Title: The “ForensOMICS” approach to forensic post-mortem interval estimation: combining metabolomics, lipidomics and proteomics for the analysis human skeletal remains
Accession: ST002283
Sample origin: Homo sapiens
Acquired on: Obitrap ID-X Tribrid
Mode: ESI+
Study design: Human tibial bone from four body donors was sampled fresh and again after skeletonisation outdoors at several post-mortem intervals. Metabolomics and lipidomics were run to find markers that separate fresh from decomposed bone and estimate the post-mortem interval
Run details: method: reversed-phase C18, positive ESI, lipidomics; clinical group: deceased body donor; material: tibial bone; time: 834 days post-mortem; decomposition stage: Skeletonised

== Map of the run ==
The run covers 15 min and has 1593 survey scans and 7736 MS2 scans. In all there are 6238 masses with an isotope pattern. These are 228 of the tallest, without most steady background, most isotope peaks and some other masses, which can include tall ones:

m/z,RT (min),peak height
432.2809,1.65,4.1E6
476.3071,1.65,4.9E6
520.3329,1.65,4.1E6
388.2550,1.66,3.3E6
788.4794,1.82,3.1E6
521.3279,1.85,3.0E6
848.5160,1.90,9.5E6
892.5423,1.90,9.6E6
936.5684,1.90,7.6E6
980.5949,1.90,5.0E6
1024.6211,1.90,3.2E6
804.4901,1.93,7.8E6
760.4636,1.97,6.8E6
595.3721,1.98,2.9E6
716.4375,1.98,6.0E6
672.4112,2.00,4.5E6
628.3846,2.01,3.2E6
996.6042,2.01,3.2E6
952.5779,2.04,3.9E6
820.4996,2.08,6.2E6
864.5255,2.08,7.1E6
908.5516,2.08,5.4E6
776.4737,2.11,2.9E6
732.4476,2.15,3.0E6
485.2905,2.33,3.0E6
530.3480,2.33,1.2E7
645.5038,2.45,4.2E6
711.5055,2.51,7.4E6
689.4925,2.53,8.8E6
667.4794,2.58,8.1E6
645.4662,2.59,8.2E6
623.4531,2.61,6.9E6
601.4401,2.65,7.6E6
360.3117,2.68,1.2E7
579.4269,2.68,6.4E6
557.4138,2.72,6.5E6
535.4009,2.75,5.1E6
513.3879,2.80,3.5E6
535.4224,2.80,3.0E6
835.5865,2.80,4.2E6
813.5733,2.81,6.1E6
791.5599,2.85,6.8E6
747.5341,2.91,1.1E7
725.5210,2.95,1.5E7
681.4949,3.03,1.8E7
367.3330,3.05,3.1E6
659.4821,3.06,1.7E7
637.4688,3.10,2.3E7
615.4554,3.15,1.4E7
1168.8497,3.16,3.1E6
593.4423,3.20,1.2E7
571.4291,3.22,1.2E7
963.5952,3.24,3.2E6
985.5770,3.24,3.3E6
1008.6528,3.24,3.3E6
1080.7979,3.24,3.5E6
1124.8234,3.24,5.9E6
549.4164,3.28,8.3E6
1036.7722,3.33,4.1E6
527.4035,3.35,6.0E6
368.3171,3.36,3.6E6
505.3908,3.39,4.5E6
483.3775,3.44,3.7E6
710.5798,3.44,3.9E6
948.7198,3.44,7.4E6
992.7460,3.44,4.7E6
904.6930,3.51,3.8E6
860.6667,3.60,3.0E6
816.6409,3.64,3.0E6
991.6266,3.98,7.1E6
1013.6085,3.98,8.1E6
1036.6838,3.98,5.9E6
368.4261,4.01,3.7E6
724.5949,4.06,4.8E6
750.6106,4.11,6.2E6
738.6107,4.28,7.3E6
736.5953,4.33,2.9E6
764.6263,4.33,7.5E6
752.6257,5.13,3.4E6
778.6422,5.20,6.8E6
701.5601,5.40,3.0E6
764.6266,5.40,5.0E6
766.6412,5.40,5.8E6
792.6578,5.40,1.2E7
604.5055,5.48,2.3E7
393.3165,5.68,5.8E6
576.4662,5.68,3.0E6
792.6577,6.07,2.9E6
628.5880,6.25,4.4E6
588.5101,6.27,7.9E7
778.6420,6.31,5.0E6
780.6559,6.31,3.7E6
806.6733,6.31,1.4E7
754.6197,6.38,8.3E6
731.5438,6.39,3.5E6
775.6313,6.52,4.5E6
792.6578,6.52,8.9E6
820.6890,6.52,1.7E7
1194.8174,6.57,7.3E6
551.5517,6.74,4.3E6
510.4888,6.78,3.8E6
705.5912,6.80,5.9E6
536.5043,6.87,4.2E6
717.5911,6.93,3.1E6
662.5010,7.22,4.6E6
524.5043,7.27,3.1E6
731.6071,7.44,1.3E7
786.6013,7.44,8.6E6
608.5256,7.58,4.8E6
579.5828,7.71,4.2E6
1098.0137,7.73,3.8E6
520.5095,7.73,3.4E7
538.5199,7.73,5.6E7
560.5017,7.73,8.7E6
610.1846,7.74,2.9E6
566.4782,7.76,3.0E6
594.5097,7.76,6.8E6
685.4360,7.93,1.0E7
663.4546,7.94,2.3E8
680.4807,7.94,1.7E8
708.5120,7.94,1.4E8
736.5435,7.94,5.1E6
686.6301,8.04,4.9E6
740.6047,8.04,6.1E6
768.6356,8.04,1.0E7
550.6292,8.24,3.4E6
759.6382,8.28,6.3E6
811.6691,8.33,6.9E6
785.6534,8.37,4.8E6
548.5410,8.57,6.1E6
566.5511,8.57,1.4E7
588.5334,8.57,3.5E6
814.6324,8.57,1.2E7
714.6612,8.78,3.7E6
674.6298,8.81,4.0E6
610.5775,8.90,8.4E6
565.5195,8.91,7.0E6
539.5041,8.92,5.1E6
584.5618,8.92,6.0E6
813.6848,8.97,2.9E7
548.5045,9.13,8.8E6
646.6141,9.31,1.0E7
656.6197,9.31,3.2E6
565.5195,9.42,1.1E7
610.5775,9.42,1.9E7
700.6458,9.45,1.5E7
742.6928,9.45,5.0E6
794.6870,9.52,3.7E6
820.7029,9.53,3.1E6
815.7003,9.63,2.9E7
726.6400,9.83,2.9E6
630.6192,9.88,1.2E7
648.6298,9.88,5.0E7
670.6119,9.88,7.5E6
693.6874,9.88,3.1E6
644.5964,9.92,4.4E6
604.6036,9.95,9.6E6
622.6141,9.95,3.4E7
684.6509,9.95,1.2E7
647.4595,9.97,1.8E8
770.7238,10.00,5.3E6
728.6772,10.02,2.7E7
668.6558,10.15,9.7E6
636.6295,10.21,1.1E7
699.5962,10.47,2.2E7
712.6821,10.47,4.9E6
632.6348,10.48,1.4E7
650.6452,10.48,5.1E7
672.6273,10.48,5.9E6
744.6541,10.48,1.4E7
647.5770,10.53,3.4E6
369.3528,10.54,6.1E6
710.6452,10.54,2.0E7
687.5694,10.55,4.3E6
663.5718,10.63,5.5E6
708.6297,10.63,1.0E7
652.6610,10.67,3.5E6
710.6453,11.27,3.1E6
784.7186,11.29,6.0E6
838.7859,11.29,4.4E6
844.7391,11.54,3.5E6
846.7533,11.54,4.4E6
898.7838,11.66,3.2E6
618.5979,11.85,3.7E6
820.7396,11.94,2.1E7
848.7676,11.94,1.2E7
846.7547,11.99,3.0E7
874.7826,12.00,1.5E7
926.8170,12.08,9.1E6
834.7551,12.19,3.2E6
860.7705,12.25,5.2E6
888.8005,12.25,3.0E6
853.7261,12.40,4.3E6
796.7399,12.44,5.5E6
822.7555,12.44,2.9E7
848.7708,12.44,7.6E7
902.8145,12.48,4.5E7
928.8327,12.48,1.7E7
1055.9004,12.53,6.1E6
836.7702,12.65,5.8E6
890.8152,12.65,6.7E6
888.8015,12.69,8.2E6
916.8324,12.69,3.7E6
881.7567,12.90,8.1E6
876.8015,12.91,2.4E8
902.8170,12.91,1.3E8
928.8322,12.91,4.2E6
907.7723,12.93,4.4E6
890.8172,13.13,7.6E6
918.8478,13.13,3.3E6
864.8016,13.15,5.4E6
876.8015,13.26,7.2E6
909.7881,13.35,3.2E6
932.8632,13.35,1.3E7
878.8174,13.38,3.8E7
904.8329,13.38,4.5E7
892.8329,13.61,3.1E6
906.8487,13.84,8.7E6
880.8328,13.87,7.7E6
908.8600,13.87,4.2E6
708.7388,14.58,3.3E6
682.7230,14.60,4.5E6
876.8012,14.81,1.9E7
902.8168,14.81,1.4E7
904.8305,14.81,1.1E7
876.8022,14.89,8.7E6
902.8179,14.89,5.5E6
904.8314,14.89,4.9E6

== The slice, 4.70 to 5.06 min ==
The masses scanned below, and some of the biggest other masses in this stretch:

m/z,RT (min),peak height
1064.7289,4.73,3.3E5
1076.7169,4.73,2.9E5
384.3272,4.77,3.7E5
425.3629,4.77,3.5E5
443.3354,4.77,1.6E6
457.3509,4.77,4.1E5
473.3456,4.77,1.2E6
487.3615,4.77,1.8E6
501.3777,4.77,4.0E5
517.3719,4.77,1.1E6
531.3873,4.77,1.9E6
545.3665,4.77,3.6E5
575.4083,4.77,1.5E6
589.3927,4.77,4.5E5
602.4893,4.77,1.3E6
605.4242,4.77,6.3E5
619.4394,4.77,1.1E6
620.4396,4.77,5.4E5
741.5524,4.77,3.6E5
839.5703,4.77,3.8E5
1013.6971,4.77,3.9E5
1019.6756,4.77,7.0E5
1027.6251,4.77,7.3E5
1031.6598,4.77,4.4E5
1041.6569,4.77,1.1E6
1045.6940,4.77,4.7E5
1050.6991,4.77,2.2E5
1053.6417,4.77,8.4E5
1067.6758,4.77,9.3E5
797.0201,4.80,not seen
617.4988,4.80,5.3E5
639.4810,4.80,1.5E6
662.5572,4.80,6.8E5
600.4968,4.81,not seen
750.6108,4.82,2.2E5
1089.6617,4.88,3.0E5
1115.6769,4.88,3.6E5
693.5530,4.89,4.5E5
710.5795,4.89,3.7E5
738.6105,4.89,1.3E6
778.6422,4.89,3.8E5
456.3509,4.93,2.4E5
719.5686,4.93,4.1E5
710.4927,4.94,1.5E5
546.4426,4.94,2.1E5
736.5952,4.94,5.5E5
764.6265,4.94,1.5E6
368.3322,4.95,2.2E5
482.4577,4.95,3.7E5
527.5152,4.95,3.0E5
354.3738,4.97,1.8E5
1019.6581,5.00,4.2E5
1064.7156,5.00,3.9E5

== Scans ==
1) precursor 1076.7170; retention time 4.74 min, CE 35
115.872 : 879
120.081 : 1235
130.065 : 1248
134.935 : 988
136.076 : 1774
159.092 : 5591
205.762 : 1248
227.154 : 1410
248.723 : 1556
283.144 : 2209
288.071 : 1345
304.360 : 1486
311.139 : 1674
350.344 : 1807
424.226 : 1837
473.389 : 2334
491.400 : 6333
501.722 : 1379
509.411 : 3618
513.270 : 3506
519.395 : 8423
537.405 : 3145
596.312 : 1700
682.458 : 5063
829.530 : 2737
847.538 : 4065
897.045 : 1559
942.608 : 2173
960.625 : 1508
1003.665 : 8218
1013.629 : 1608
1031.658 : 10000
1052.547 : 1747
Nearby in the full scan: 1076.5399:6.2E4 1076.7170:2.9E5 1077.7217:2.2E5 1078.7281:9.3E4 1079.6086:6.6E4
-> Losses from the precursor: C2H7N to 1031.658. Fragments with one fitting formula: 159.092 C10H11N2+, 136.076 C8H10NO+, 130.065 C9H8N+, 120.081 C8H10N+.

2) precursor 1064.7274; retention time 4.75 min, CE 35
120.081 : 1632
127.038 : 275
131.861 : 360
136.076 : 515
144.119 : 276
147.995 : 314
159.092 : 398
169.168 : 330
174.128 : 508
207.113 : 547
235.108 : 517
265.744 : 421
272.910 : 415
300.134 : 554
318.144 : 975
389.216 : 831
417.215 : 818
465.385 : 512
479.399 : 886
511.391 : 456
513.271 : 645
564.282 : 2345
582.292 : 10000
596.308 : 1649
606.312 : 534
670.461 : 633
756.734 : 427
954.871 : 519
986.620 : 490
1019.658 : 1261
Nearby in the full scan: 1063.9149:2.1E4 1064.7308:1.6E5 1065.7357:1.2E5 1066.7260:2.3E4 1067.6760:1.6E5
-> Fragments with one fitting formula: 174.128 C12H16N+, 136.076 C8H10NO+, 120.081 C8H10N+.

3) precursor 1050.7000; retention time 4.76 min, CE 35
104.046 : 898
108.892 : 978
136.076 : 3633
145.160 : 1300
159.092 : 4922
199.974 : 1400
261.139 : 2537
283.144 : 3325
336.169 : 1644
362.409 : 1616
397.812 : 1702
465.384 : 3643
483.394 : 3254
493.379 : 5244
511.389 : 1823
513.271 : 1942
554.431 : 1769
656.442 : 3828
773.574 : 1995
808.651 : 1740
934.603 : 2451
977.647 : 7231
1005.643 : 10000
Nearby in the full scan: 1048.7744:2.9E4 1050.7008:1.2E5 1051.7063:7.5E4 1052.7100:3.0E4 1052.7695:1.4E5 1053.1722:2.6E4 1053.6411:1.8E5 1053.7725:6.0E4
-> Losses from the precursor: C2H7N to 1005.643. Fragments with one fitting formula: 159.092 C10H11N2+, 136.076 C8H10NO+.

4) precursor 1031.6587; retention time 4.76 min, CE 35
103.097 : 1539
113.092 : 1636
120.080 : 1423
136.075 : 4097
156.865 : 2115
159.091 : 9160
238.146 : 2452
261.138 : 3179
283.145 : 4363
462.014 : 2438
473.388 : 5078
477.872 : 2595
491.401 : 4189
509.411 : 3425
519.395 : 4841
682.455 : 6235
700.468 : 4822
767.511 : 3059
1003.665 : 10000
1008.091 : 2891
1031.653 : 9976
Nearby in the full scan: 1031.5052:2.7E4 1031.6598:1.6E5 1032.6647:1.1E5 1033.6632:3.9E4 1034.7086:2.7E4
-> Fragments with one fitting formula: 159.091 C10H11N2+, 136.075 C8H10NO+, 120.080 C8H10N+, 103.097 C3H11N4+.

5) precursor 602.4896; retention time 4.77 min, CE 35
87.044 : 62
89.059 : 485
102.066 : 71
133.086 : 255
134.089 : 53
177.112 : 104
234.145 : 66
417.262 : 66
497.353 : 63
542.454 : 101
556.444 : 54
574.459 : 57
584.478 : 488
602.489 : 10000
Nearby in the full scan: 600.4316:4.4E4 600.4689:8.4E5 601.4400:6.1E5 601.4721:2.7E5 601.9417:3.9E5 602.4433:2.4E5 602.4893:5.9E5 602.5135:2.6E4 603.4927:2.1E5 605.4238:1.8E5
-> Losses from the precursor: H2O to 584.478. Likely formula C36H63N3O4 ([M+H]+, ion C36H64N3O4+). The spectrum may be mixed.

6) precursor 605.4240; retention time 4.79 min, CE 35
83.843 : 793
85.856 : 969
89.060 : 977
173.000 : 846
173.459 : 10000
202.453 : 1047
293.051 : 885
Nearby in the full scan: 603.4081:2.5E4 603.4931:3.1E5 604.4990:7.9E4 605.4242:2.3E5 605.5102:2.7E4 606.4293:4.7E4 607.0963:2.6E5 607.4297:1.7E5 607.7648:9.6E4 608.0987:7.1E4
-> Best ion formula, uncertain: C30H62NaO10+. Some main peaks are unassigned, so the spectrum may be mixed.

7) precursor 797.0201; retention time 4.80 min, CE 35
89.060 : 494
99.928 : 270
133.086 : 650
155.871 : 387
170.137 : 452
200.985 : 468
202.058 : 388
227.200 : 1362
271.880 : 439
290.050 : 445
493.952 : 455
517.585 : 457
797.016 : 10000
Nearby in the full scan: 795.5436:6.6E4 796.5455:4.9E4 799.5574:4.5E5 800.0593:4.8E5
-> Fragments with one fitting formula: 89.060 C4H9O2+.

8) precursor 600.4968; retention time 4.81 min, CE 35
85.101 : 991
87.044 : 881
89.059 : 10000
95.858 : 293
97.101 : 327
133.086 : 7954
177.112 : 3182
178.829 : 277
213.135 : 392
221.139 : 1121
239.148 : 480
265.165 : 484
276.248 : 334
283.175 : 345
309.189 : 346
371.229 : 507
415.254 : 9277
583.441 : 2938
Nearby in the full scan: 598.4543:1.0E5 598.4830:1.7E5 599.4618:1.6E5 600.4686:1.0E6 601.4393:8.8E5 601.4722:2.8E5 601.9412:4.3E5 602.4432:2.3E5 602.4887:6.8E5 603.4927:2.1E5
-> Tentatively the lipid Cer 36:3;O3 (C36H67NO4, [M+Na]+).

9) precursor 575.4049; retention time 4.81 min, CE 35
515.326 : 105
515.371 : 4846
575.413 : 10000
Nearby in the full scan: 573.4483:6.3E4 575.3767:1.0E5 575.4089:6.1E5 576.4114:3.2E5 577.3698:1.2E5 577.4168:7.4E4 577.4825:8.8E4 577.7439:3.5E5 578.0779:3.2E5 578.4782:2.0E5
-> Ranked ion formulas (unconfirmed): C33H55N2O6+, score 0.15.

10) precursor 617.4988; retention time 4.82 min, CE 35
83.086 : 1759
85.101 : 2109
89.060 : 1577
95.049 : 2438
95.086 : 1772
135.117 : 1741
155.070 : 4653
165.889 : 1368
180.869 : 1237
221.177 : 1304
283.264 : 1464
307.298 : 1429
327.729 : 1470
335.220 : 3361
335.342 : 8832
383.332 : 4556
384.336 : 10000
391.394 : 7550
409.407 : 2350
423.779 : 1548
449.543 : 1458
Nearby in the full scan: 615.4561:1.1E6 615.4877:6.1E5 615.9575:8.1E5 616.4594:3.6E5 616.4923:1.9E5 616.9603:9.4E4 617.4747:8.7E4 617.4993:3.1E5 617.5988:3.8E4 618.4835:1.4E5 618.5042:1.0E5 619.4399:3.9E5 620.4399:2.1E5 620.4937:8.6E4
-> Fragments with one fitting formula: 155.070 C8H11O3+, 95.086 C7H11+, 95.049 C6H7O+, 85.101 C6H13+, 83.086 C6H11+.

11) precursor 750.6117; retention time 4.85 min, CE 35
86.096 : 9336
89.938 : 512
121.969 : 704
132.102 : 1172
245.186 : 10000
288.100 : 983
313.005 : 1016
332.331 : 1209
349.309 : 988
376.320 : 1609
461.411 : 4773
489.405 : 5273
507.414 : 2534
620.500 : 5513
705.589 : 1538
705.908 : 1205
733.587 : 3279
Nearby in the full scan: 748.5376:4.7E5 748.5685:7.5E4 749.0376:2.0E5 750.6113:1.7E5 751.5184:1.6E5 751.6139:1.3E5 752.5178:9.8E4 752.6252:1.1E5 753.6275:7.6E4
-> Ion C45H81N3NaO4+; neutral C45H81N3O4, RDBE 7; structure open.

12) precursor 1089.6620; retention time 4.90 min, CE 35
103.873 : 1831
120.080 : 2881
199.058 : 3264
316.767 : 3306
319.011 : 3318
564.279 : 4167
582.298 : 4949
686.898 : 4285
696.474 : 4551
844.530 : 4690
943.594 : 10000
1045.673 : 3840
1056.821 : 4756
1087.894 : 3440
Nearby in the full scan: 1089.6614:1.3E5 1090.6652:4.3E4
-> Losses from the precursor: CO2 to 1045.673. Fragments with one fitting formula: 120.080 C8H10N+.

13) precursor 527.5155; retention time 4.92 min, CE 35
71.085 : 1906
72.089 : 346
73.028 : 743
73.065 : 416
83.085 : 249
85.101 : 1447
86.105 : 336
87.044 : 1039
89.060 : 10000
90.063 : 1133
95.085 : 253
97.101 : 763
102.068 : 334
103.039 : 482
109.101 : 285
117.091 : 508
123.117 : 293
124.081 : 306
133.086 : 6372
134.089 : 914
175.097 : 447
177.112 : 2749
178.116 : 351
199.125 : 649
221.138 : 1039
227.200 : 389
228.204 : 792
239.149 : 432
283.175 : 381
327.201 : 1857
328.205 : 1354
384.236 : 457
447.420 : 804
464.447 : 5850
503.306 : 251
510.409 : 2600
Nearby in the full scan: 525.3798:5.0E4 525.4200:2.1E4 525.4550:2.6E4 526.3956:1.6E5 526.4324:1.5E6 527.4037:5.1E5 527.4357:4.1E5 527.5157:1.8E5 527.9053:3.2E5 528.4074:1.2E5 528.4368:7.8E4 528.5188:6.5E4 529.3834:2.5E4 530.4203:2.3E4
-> Fragments with one fitting formula: 97.101 C7H13+, 89.060 C4H9O2+, 87.044 C4H7O2+, 85.101 C6H13+, 71.085 C5H11+. The spectrum may be mixed.

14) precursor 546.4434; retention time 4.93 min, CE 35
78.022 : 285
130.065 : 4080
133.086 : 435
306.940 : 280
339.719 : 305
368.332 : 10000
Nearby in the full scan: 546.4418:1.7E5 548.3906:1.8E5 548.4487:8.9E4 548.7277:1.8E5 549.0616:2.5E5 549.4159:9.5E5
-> Fragments with one fitting formula: 130.065 C9H8N+. Ranked ion formulas (unconfirmed): C34H61NO2P+, score 0.12.

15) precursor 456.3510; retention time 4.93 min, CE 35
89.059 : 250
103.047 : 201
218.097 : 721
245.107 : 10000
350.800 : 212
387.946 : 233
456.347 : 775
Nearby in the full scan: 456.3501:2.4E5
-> Ranked ion formulas (unconfirmed): C26H50NO3S+, score 0.86. If right, neutral C26H49NO3S, [M+H]+.

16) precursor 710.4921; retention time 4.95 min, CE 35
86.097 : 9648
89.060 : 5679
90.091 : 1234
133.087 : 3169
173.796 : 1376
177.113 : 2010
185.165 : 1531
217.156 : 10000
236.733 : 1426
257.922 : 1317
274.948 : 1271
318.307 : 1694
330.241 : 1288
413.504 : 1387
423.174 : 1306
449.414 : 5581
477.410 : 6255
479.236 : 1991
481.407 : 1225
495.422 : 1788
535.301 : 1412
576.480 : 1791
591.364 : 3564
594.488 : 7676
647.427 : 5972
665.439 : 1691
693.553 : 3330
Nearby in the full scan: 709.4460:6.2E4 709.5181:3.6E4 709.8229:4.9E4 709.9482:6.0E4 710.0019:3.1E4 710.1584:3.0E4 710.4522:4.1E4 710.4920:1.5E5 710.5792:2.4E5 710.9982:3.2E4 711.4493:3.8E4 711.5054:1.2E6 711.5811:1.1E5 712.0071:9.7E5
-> Fragments with one fitting formula: 90.091 C4H12NO+, 89.060 C4H9O2+, 86.097 C5H12N+. The spectrum may be mixed.

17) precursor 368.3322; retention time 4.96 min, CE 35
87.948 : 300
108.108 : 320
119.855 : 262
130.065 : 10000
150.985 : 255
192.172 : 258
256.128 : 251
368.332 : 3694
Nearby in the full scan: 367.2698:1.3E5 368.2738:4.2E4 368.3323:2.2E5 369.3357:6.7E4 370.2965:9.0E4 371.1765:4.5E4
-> Fragments with one fitting formula: 130.065 C9H8N+. Ranked ion formulas (unconfirmed): C26H42N+, score 0.42.

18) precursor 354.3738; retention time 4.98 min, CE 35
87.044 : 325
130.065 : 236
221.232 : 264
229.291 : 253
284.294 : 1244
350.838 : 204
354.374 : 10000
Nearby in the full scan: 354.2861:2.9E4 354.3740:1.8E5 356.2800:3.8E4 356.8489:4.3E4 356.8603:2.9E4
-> Best ion formula, uncertain: C23H48NO+.

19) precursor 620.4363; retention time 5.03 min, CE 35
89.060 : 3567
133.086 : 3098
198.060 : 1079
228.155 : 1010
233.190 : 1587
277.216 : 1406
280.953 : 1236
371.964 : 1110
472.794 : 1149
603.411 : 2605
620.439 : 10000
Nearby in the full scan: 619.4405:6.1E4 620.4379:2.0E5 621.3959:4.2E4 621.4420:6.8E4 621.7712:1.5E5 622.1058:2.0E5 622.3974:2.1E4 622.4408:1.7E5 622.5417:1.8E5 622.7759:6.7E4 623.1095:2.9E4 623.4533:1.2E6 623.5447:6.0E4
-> Ion formula C32H62NO10+; adduct and structure open.

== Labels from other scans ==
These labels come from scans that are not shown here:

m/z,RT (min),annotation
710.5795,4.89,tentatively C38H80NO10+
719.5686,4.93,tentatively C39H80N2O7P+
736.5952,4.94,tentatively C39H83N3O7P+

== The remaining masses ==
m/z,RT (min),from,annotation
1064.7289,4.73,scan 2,unlabelled
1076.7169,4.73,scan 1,unlabelled
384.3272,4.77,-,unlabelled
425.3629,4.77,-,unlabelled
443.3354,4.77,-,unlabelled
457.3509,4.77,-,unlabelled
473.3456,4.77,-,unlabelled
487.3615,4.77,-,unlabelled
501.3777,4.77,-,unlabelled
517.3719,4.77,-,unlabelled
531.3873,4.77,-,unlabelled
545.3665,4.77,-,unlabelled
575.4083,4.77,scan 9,unlabelled
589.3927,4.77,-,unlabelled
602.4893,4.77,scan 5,probably C36H63N3O4 [M+H]+ (the spectrum may be mixed)
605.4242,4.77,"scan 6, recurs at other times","tentatively C30H62NaO10+ (the spectrum may be mixed) (perhaps background, or a peak's tail)"
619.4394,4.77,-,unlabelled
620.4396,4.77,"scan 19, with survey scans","probably an isotope peak of 619.4394, and not the ion that its scan alone suggests"
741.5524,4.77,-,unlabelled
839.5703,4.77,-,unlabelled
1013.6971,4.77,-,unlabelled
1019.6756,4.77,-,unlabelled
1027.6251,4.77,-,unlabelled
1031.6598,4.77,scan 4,unlabelled
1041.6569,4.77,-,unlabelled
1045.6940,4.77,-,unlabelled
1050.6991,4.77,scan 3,unlabelled
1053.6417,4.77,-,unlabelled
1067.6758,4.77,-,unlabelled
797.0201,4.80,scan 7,unlabelled
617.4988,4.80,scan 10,unlabelled
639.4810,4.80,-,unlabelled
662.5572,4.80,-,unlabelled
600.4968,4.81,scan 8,"tentatively Cer 36:3;O3, C36H67NO4 [M+Na]+ (not in the survey scan, so doubtful)"
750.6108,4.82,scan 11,C45H81N3NaO4+
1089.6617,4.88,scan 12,unlabelled
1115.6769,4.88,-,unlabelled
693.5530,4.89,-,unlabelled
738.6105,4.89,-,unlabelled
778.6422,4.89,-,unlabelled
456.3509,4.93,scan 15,unlabelled
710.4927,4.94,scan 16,unlabelled
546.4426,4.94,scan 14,unlabelled
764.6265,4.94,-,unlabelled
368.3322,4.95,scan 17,unlabelled
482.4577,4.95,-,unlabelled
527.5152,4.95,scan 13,unlabelled
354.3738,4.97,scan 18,tentatively C23H48NO+
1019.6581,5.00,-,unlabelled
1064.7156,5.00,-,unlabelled